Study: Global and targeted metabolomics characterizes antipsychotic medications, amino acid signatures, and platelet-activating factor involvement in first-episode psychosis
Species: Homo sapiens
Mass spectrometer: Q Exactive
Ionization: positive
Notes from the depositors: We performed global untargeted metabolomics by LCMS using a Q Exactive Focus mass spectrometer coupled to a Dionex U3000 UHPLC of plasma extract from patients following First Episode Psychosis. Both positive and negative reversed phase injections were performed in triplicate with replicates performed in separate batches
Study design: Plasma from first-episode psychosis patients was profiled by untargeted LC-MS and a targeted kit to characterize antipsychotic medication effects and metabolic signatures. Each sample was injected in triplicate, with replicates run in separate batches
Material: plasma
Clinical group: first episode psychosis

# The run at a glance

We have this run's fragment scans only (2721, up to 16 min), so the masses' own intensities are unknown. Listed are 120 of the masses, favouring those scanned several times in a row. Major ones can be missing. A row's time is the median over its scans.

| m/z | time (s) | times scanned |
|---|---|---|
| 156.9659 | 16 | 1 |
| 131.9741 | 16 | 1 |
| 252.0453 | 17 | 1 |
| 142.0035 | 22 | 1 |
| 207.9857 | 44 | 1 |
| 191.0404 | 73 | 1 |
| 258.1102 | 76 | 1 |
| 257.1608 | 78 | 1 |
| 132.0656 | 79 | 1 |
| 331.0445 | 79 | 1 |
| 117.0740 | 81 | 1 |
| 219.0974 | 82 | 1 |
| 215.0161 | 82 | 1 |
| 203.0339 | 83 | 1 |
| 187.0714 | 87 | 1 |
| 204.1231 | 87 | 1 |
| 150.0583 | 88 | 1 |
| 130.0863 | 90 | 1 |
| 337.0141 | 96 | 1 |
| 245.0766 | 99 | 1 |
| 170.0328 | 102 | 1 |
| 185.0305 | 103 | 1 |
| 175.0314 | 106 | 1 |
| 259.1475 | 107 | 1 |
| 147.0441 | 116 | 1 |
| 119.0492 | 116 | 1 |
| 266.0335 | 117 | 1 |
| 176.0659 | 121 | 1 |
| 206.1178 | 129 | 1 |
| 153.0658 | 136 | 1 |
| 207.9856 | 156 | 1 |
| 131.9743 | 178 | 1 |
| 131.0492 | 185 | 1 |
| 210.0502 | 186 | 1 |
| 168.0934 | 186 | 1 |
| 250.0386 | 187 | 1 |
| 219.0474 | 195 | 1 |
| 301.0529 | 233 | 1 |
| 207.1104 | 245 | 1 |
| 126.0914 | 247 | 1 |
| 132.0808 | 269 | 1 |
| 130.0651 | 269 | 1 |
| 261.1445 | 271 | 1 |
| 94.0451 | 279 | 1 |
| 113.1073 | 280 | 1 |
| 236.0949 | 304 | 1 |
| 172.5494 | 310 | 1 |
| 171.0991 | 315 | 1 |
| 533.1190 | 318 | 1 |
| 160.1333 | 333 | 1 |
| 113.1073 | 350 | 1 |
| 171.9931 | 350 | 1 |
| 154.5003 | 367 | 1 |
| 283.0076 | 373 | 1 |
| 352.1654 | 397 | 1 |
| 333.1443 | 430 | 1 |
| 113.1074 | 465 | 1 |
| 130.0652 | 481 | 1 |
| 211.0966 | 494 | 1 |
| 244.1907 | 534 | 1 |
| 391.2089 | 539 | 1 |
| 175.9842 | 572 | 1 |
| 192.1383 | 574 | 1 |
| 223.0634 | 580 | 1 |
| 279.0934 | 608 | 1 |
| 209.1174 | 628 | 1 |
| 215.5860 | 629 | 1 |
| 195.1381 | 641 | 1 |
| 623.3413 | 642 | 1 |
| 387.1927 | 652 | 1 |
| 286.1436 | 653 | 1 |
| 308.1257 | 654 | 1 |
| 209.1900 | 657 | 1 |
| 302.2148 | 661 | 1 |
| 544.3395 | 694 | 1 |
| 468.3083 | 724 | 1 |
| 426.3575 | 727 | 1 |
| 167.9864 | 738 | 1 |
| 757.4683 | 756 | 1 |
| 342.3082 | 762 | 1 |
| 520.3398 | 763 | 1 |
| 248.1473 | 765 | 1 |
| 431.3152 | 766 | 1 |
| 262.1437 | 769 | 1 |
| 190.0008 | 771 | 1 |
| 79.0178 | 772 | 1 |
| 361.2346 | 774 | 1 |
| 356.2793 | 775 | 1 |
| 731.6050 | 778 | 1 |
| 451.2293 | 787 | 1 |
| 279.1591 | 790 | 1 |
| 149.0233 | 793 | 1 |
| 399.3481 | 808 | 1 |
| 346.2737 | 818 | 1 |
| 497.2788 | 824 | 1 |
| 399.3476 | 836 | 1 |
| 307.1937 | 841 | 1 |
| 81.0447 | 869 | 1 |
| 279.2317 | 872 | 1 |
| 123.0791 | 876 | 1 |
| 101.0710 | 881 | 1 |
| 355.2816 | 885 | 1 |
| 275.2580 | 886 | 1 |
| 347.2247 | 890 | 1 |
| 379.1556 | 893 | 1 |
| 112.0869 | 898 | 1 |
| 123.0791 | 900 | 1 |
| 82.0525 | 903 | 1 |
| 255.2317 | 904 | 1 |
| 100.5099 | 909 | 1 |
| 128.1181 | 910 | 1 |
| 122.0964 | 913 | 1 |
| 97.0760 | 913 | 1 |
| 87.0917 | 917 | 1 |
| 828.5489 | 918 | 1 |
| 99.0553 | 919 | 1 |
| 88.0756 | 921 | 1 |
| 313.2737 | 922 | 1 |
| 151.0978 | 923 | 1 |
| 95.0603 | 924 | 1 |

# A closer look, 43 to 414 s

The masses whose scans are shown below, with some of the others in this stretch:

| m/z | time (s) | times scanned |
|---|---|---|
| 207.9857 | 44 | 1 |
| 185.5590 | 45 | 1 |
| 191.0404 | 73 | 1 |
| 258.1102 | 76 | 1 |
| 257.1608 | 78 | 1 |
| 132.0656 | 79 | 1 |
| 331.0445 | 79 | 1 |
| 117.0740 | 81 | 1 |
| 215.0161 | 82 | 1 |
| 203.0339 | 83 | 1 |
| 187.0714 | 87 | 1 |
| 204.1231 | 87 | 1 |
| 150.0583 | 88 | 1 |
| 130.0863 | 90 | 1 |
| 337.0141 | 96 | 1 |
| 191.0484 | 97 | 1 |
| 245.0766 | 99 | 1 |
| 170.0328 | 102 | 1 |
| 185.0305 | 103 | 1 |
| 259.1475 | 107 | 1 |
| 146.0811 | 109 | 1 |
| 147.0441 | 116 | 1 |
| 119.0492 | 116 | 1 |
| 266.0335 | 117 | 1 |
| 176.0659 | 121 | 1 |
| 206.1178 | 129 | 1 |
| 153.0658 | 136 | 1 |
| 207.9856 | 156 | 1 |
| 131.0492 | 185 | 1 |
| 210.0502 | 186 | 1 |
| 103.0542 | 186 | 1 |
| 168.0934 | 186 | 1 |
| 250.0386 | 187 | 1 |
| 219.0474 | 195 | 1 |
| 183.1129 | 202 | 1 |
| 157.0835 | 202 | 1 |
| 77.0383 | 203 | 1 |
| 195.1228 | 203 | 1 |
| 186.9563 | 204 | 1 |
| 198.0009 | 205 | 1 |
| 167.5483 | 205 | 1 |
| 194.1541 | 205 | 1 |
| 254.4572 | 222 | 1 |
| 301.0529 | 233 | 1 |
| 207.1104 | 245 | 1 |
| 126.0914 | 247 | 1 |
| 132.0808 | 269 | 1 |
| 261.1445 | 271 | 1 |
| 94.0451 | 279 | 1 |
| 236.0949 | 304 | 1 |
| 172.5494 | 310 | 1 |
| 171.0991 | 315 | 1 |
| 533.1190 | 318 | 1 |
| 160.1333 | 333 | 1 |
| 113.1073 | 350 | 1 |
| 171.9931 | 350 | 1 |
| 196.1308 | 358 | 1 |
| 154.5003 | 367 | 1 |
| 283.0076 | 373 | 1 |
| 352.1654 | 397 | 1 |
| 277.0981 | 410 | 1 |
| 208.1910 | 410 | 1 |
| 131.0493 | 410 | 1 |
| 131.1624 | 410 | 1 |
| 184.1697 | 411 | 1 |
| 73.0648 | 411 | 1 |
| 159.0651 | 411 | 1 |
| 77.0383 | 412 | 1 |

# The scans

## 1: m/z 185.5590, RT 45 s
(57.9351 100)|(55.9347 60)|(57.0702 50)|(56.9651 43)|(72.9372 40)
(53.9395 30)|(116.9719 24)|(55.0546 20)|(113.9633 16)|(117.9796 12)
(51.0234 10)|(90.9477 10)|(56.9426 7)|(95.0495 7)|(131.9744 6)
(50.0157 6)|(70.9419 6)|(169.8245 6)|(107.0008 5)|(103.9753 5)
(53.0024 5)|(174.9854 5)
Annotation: Reads as inorganic or metal-containing ion.

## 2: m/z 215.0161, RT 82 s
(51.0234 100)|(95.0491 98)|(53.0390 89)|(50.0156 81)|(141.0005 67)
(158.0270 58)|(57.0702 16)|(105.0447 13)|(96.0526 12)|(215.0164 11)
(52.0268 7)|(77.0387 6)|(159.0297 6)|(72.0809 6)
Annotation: Best formula C12H6O2S as [M+H]+; not identified further.
Peak assignments:
- m/z 50.0156 C4H2+•
- m/z 51.0234 C4H3+
- m/z 215.0164 C12H7O2S+ (precursor)

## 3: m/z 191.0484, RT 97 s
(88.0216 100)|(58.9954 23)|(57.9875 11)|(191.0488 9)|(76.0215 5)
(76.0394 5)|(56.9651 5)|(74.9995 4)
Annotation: Ion formula C6H11N2O3S+; adduct and structure open.
Peak assignments:
- m/z 58.9954 C2H3S+
- m/z 76.0215 C2H6NS+
- m/z 76.0394 C2H6NO2+
- m/z 88.0216 C3H6NS+
- m/z 191.0488 C6H11N2O3S+ (precursor)

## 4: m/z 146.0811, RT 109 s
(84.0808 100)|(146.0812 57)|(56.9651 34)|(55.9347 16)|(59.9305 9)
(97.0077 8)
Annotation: Ion formula C6H12NO3+; adduct and structure open. Another ion of the same compound would help confirm this.
Peak assignments:
- m/z 84.0808 C5H10N+
- m/z 146.0812 C6H12NO3+ (precursor)

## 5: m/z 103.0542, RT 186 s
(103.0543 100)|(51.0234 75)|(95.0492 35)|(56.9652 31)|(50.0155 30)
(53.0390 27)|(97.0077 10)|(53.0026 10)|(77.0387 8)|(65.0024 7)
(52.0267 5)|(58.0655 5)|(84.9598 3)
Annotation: Ion formula C8H7+; adduct and structure open. Possibly formed in the source.
Peak assignments:
- m/z 50.0155 C4H2+•
- m/z 51.0234 C4H3+
- m/z 53.0390 C4H5+
- m/z 77.0387 C6H5+
- m/z 103.0543 C8H7+ (precursor)

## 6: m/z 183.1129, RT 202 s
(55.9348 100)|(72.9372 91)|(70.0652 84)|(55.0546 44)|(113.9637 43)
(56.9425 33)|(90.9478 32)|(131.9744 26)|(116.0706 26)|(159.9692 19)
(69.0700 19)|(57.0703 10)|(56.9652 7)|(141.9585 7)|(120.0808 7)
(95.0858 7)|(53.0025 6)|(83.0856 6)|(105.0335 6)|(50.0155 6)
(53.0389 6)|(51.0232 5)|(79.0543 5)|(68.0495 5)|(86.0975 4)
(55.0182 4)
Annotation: Tentative composition C9H15N2O2+. Another ion of the same compound would help confirm this. Much of the strong signal is not assigned to this ion.

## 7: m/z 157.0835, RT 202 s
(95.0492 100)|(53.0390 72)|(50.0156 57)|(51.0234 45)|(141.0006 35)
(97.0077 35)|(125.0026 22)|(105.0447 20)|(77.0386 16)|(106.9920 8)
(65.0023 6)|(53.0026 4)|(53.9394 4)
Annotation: Tentative composition C6H14NaO3+. This spectrum alone may not be enough to confirm it.

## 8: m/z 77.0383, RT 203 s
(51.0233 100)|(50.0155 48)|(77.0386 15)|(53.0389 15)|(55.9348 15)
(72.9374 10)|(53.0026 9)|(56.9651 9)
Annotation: [M+H-H2O]+ of C6H6O; best candidate, uncertain: Phenol, Oc1ccccc1.
Peak assignments:
- m/z 50.0155 C4H2+•
- m/z 51.0233 C4H3+
- m/z 77.0386 C6H5+ (precursor)
Structure candidates for C6H6O [M+H-H2O]+, most likely first:
- Phenol, Oc1ccccc1 (0.68)
- not listed (0.32)

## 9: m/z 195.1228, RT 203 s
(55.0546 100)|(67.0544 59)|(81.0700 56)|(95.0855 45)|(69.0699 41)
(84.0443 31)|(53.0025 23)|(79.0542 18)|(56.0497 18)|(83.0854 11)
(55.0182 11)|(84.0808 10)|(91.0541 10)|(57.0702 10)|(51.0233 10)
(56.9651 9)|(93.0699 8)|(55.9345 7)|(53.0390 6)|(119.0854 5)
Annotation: By mass alone: 84.0808 C5H10N+, 84.0443 C4H6NO+, 57.0702 C4H9+, 56.0497 C3H6N+. No formula scored well. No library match.

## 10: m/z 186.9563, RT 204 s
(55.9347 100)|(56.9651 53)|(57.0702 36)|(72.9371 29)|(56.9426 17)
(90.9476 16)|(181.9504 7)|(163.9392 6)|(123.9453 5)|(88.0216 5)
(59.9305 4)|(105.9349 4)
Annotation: Reads as inorganic or metal-containing ion.

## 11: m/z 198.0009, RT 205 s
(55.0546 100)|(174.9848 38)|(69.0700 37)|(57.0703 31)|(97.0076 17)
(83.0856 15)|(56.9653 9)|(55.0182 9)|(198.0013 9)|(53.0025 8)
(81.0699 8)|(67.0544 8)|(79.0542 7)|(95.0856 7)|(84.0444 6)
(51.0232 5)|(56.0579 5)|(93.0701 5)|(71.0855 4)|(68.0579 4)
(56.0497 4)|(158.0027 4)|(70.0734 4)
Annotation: No formula scored well. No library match.

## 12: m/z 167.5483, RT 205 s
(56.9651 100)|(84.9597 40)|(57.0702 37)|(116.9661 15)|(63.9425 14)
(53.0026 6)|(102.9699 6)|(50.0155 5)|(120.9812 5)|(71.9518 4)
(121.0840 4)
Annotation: Reads as inorganic or metal-containing ion.

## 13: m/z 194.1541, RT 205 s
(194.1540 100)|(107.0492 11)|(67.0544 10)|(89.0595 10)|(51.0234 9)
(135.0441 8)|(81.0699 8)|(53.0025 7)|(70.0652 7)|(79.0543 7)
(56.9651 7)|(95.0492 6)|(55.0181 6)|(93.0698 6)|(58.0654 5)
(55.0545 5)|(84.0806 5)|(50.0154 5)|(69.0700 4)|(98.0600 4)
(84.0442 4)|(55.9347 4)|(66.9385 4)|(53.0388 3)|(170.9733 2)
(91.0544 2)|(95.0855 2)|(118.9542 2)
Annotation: Tentative composition C12H20NO+. A better scan would help confirm this.
Peak assignments:
- m/z 50.0154 C4H2+•
- m/z 51.0234 C4H3+
- m/z 53.0025 C3HO+
- m/z 53.0388 C4H5+
- m/z 55.0181 C3H3O+
- m/z 55.0545 C4H7+
- m/z 58.0654 C3H8N+
- m/z 67.0544 C5H7+
- m/z 69.0700 C5H9+
- m/z 70.0652 C4H8N+
- m/z 79.0543 C6H7+
- m/z 81.0699 C6H9+
- m/z 84.0442 C4H6NO+
- m/z 84.0806 C5H10N+
- m/z 91.0544 C7H7+
- m/z 93.0698 C7H9+
- m/z 95.0492 C6H7O+
- m/z 95.0855 C7H11+
- m/z 98.0600 C5H8NO+
- m/z 107.0492 C7H7O+
- m/z 194.1540 C12H20NO+ (precursor)

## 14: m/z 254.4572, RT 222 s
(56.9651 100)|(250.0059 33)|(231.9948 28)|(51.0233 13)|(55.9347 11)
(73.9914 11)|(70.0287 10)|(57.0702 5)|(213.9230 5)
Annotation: By mass alone: 51.0233 C4H3+. No formula scored well. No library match.

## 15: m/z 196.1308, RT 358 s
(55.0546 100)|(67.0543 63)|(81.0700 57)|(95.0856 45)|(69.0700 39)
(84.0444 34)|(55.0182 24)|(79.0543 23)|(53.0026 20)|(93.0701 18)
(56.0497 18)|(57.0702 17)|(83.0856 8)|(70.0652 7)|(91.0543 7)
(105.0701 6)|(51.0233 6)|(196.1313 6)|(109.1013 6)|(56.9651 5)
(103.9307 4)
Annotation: Ion formula C9H19NNaO2+; adduct and structure open. Another ion of the same compound would help confirm this.
Peak assignments:
- m/z 51.0233 C4H3+
- m/z 53.0026 C3HO+
- m/z 55.0182 C3H3O+
- m/z 55.0546 C4H7+
- m/z 56.0497 C3H6N+
- m/z 57.0702 C4H9+
- m/z 67.0543 C5H7+
- m/z 69.0700 C5H9+
- m/z 70.0652 C4H8N+
- m/z 79.0543 C6H7+
- m/z 81.0700 C6H9+
- m/z 83.0856 C6H11+
- m/z 84.0444 C4H6NO+
- m/z 91.0543 C7H7+
- m/z 93.0701 C7H9+
- m/z 95.0856 C7H11+
- m/z 105.0701 C8H9+
- m/z 109.1013 C8H13+
- m/z 196.1313 C9H19NNaO2+ (precursor)

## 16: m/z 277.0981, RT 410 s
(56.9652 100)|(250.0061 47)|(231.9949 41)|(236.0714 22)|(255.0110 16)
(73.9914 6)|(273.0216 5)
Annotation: Reads as calcium adduct ion (CaC14H18N2Na+).

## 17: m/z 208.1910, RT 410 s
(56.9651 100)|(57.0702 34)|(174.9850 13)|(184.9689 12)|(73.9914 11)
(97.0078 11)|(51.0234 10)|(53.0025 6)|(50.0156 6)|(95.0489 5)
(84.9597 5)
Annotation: No formula scored well. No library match.

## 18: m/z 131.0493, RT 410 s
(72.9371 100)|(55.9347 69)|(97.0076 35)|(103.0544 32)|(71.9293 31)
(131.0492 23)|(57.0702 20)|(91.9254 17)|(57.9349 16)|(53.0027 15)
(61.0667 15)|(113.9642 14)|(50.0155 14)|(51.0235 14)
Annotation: Tentative composition C9H7O+. A better scan would help confirm this.

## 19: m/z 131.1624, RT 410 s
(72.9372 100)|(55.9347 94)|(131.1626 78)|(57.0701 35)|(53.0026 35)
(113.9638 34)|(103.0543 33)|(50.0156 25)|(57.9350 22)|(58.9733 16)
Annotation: Tentative composition C8H20N+. The selected precursor is its M+1 isotope peak.

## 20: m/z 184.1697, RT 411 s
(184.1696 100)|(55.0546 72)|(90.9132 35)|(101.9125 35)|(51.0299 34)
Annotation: Ion formula C11H22NO+; adduct and structure open.

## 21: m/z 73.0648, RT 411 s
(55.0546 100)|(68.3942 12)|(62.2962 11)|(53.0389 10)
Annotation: Ion C4H9O+, likely [M+H]+ of C4H8O; structure open.
Peak assignments:
- m/z 55.0546 C4H7+
Structure candidates for C4H8O [M+H]+, most likely first:
- Butanone, CCC(C)=O (0.29)
- 2-methylpropanal, CC(C)C=O (0.11)
- not listed (0.60)

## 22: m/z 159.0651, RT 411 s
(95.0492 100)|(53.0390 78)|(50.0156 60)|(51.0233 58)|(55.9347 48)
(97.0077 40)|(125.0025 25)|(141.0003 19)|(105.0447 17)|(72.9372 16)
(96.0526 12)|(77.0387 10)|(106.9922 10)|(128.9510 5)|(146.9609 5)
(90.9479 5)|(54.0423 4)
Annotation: Ion C7H11O4+, likely [M+H]+ of C7H10O4; structure open.
Peak assignments:
- m/z 50.0156 C4H2+•
- m/z 51.0233 C4H3+
- m/z 53.0390 C4H5+
- m/z 77.0387 C6H5+
- m/z 95.0492 C6H7O+

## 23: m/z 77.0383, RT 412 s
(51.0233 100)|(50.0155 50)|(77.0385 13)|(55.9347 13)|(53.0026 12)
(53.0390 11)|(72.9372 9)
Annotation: Tentative composition C6H5+.
Peak assignments:
- m/z 50.0155 C4H2+•
- m/z 51.0233 C4H3+
- m/z 77.0385 C6H5+ (precursor)
Structure candidates for C6H6O [M+H-H2O]+, most likely first:
- Phenol, Oc1ccccc1 (0.40)
- not listed (0.60)

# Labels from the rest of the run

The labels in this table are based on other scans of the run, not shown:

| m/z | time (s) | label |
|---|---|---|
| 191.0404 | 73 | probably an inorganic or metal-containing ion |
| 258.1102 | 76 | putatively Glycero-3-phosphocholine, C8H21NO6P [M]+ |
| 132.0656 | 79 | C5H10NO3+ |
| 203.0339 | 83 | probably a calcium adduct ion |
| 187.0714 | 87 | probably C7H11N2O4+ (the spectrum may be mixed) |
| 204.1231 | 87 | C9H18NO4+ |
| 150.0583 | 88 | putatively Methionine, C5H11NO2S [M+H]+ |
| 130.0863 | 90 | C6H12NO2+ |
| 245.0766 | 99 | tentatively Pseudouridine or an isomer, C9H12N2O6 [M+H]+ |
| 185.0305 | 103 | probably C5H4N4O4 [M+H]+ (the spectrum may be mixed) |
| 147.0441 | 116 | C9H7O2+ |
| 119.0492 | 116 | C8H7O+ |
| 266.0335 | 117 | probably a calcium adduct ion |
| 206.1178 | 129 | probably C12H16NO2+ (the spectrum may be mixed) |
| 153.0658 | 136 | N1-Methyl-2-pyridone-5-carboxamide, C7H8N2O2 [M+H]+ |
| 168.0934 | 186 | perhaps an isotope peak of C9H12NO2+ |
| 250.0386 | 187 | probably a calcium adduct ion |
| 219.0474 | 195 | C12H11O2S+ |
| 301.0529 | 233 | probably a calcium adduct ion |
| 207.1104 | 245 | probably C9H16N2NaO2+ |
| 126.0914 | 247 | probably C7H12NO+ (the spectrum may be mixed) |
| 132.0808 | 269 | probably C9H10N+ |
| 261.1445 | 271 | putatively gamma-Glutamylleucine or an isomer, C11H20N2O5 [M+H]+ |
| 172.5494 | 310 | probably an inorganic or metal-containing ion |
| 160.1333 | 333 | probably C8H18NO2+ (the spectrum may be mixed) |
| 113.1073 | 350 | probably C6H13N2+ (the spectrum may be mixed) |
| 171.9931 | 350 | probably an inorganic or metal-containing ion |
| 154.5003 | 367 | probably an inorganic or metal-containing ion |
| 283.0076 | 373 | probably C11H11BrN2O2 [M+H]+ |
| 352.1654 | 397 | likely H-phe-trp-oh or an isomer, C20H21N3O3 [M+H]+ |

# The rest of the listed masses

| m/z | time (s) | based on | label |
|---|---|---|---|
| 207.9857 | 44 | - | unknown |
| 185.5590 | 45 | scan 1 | probably an inorganic or metal-containing ion |
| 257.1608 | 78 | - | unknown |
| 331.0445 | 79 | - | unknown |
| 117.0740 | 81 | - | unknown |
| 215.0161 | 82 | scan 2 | probably C12H6O2S [M+H]+ |
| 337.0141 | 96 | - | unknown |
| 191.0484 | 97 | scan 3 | C6H11N2O3S+ |
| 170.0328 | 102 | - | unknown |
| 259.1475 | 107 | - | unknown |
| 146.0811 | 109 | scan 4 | probably C6H12NO3+ |
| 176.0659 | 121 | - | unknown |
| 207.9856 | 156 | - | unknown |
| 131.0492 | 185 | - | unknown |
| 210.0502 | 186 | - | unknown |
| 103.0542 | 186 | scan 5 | C8H7+ |
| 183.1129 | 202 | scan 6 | tentatively C9H15N2O2+ (the spectrum may be mixed) |
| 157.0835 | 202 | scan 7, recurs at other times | tentatively C6H14NaO3+ (perhaps background, or a peak's tail) |
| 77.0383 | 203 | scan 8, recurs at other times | tentatively Phenol, C6H6O [M+H-H2O]+ (perhaps background, or a peak's tail) |
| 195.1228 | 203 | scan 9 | unknown |
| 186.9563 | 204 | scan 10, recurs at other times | probably an inorganic or metal-containing ion (perhaps background, or a peak's tail) |
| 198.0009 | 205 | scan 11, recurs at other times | unknown (perhaps background, or a peak's tail) |
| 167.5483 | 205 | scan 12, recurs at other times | probably an inorganic or metal-containing ion (perhaps background, or a peak's tail) |
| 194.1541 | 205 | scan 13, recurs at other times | tentatively C12H20NO+ (perhaps background, or a peak's tail) |
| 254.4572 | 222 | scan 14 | unknown |
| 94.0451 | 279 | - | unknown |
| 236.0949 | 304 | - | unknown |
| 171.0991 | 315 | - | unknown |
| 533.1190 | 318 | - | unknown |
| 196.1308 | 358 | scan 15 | probably C9H19NNaO2+ |
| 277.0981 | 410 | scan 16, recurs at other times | probably a calcium adduct ion (perhaps background, or a peak's tail) |
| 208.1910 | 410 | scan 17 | unknown |
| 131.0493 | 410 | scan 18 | tentatively C9H7O+ |
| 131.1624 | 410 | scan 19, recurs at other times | perhaps an isotope peak of C8H20N+ (perhaps background, or a peak's tail) |
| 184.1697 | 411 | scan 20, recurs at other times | probably C11H22NO+ (perhaps background, or a peak's tail) |
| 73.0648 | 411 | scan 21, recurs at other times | probably C4H8O [M+H]+ (perhaps background, or a peak's tail) |
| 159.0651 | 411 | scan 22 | probably C7H10O4 [M+H]+ |
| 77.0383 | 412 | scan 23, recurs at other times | tentatively C6H5+ (perhaps background, or a peak's tail) |